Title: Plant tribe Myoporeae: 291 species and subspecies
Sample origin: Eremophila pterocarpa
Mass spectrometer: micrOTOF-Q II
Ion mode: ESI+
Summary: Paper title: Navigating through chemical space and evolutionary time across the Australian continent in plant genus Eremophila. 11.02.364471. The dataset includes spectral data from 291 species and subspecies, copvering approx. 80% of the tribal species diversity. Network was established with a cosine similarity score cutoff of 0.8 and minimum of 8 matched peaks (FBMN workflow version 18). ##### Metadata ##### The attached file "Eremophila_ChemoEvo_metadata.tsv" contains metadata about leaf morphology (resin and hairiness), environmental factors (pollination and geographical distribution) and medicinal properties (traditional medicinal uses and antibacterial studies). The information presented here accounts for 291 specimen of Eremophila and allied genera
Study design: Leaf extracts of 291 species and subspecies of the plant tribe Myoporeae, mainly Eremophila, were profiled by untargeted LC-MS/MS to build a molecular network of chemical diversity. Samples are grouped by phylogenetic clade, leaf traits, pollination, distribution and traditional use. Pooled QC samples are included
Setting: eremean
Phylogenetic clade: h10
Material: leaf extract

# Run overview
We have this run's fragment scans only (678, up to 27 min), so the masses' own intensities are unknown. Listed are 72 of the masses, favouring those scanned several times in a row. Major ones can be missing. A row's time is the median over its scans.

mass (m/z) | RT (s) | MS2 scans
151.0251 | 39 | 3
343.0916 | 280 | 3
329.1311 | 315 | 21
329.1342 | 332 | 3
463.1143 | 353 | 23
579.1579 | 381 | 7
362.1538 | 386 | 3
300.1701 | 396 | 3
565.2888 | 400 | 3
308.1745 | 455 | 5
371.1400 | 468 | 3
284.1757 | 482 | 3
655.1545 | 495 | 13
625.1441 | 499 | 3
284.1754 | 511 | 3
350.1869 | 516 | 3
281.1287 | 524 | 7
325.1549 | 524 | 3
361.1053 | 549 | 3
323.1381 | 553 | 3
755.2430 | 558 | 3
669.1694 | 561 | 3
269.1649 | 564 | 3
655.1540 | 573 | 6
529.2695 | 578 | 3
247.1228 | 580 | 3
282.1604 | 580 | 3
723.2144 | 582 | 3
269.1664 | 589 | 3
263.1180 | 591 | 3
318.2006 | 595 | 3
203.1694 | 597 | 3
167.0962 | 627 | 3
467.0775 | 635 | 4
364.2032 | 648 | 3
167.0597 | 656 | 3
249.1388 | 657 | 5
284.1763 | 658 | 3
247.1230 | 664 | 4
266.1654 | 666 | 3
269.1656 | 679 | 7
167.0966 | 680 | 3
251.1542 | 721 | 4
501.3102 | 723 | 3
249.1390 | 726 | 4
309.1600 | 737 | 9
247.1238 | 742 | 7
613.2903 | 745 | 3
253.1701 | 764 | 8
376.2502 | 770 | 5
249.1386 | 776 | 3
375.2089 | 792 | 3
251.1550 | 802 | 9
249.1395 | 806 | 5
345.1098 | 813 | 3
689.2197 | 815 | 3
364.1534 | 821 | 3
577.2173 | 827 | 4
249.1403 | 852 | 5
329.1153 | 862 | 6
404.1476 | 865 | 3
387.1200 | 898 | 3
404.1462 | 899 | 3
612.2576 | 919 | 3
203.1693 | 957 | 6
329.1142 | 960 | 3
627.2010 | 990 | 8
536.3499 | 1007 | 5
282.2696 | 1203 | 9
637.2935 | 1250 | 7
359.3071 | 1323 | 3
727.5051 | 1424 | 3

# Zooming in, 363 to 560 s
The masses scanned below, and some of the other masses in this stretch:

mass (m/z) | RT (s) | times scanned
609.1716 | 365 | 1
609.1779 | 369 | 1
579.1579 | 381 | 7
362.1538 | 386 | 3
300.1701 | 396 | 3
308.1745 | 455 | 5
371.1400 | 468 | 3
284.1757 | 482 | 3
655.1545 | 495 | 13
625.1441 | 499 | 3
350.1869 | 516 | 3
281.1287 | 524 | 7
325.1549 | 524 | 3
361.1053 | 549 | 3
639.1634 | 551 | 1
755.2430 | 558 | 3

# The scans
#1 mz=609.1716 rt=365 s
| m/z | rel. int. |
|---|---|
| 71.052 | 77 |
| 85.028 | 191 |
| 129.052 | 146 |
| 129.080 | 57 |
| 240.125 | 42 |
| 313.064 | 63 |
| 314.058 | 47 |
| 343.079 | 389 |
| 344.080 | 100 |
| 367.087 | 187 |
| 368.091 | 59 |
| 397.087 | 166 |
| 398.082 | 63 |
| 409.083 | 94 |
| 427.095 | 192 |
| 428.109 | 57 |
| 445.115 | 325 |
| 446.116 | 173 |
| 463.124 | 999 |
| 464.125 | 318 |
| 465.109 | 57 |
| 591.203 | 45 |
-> Likely formula C28H32O15 ([M+H]+, ion C28H33O15+). Confidence 0.75.
Assigned peaks:
- 463.124 C22H23O11+
- 397.087 C21H17O8+
- 367.087 C13H19O12+
- 343.079 C18H15O7+
- 85.028 C4H5O2+

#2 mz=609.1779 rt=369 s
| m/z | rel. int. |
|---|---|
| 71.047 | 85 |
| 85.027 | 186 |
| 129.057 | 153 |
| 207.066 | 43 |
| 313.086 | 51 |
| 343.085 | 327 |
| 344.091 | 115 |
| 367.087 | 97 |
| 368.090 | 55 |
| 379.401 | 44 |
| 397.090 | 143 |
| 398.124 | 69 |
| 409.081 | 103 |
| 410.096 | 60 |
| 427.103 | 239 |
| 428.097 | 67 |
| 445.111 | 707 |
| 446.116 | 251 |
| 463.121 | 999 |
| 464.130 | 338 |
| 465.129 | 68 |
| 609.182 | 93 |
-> Likely formula C28H32O15 ([M+H]+, ion C28H33O15+). Confidence 0.75.
Assigned peaks:
- 609.182 C28H33O15+ precursor
- 463.121 C22H23O11+
- 445.111 C22H21O10+
- 427.103 C22H19O9+
- 397.090 C21H17O8+
- 367.087 C13H19O12+
- 343.085 C11H19O12+
- 313.086 C21H13O3+
- 207.066 C11H11O4+
- 85.027 C4H5O2+

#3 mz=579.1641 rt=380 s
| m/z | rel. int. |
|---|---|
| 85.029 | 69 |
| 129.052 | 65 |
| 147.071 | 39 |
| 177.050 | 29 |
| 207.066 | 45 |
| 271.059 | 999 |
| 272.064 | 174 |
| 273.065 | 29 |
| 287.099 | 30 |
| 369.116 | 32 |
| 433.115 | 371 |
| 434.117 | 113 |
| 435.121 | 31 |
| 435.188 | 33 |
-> Tentatively Isorhoifolin, CC1OC(OCC2OC(Oc3cc(O)c4c(=O)cc(-c5ccc(O)cc5)oc4c3)C(O)C(O)C2O)C(O)C(O)C1O or a related isomer (C27H30O14, [M+H]+). Confidence 0.68.
Assigned peaks:
- 433.115 C21H21O10+
- 271.059 C15H11O5+
- 207.066 C11H11O4+
- 85.029 C4H5O2+

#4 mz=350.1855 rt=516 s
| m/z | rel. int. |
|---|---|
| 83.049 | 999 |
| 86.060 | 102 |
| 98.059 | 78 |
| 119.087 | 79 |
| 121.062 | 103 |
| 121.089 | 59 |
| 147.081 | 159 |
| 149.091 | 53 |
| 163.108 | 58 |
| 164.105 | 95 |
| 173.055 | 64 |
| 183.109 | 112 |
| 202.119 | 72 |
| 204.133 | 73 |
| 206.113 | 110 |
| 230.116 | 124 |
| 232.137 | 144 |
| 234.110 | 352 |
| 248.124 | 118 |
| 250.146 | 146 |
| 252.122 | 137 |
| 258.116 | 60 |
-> Tentative composition C21H24N3O2+. This scan alone may not settle the call. Confidence 0.71.
Assigned peaks:
- 230.116 C14H16NO2+
- 164.105 C10H14NO+
- 147.081 C10H11O+
- 119.087 C9H11+
- 98.059 C5H8NO+
- 86.060 C4H8NO+
- 83.049 C5H7O+

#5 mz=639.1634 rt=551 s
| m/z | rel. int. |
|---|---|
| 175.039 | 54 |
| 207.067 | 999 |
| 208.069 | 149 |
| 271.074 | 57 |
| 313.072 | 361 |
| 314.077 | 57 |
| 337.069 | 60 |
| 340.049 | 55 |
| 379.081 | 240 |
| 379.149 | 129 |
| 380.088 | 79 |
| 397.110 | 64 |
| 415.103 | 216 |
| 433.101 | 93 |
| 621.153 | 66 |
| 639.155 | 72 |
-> Tentatively COc1cc(C=CC(=O)OC2C(c3c(O)cc4oc(-c5ccc(O)cc5)cc(=O)c4c3O)OC(CO)C(O)C2O)cc(OC)c1O or a related isomer (C32H30O14, [M+H]+). Confidence 0.52. Likely class: Flavonoids.
Assigned peaks:
- 621.153 C32H29O13+
- 433.101 C17H21O13+
- 379.081 C21H15O7+
- 337.069 C19H13O6+
- 313.072 C17H13O6+
- 271.074 C19H11O2+
- 207.067 C11H11O4+
- 175.039 C10H7O3+
Chance of each structure for C32H30O14 [M+H]+:
- COc1cc(C=CC(=O)OC2C(c3c(O)cc4oc(-c5ccc(O)cc5)cc(=O)c4c3O)OC(CO)C(O)C2O)cc(OC)c1O, p=0.35
- COc1cc(C=CC(=O)Oc2cc3oc(-c4ccc(O)cc4)cc(=O)c3c(O)c2C2OC(CO)C(O)C(O)C2O)cc(OC)c1O, p=0.04
- COc1cc(C=CC(=O)OCC2OC(c3c(O)cc4oc(-c5ccc(O)cc5)cc(=O)c4c3O)C(O)C(O)C2O)cc(OC)c1O (in silico), p=0.03
- not listed, p=0.58

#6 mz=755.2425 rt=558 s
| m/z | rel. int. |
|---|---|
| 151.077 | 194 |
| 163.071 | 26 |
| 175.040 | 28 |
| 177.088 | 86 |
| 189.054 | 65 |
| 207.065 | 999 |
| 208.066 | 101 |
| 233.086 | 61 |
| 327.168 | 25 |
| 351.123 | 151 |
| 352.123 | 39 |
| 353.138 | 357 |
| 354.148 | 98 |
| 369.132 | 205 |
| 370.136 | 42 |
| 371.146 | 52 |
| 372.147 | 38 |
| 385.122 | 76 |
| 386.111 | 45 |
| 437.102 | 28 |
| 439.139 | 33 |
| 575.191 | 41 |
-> Tentatively 3',6-Disinapoylsucrose, COc1cc(C=CC(=O)OCC2OC(OC3(CO)OC(CO)C(O)C3OC(=O)C=Cc3cc(OC)c(O)c(OC)c3)C(O)C(O)C2O)cc(OC)c1O or a related isomer (C34H42O19, [M+H]+). Confidence 0.58.
Assigned peaks:
- 385.122 C28H17O2+
- 369.132 C21H21O6+
- 353.138 C21H21O5+
- 351.123 C21H19O5+
- 207.065 C11H11O4+
- 189.054 C11H9O3+
Chance of each structure for C34H42O19 [M+H]+:
- 3',6-Disinapoylsucrose, COc1cc(C=CC(=O)OCC2OC(OC3(CO)OC(CO)C(O)C3OC(=O)C=Cc3cc(OC)c(O)c(OC)c3)C(O)C(O)C2O)cc(OC)c1O, p=0.24
- 1,2-Disinapoylgentiobiose, COc1cc(C=CC(=O)OC2OC(COC3OC(CO)C(O)C(O)C3O)C(O)C(O)C2OC(=O)C=Cc2cc(OC)c(O)c(OC)c2)cc(OC)c1O, p=0.04
- not listed, p=0.72

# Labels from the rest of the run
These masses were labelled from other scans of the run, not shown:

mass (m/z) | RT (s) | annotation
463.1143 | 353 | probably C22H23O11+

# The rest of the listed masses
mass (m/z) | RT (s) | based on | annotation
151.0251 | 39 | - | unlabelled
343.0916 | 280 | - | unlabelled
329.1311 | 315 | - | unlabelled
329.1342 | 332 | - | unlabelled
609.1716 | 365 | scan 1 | probably C28H32O15 [M+H]+
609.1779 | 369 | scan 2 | probably C28H32O15 [M+H]+
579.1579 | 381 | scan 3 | tentatively Isorhoifolin or an isomer, C27H30O14 [M+H]+
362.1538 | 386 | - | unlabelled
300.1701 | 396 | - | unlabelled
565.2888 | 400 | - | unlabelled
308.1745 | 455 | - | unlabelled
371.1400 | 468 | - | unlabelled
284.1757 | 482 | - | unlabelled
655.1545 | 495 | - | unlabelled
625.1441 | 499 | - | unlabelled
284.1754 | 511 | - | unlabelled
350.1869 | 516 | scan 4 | tentatively C21H24N3O2+
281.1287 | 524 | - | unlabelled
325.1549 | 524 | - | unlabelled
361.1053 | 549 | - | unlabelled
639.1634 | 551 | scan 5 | tentatively COc1cc(C=CC(=O)OC2C(c3c(O)cc4oc(-c5ccc(O)cc5)cc(=O)c4c3O)OC(CO)C(O)C2O)cc(OC)c1O or an isomer, C32H30O14 [M+H]+
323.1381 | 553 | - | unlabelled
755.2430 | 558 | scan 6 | tentatively 3',6-Disinapoylsucrose or an isomer, C34H42O19 [M+H]+
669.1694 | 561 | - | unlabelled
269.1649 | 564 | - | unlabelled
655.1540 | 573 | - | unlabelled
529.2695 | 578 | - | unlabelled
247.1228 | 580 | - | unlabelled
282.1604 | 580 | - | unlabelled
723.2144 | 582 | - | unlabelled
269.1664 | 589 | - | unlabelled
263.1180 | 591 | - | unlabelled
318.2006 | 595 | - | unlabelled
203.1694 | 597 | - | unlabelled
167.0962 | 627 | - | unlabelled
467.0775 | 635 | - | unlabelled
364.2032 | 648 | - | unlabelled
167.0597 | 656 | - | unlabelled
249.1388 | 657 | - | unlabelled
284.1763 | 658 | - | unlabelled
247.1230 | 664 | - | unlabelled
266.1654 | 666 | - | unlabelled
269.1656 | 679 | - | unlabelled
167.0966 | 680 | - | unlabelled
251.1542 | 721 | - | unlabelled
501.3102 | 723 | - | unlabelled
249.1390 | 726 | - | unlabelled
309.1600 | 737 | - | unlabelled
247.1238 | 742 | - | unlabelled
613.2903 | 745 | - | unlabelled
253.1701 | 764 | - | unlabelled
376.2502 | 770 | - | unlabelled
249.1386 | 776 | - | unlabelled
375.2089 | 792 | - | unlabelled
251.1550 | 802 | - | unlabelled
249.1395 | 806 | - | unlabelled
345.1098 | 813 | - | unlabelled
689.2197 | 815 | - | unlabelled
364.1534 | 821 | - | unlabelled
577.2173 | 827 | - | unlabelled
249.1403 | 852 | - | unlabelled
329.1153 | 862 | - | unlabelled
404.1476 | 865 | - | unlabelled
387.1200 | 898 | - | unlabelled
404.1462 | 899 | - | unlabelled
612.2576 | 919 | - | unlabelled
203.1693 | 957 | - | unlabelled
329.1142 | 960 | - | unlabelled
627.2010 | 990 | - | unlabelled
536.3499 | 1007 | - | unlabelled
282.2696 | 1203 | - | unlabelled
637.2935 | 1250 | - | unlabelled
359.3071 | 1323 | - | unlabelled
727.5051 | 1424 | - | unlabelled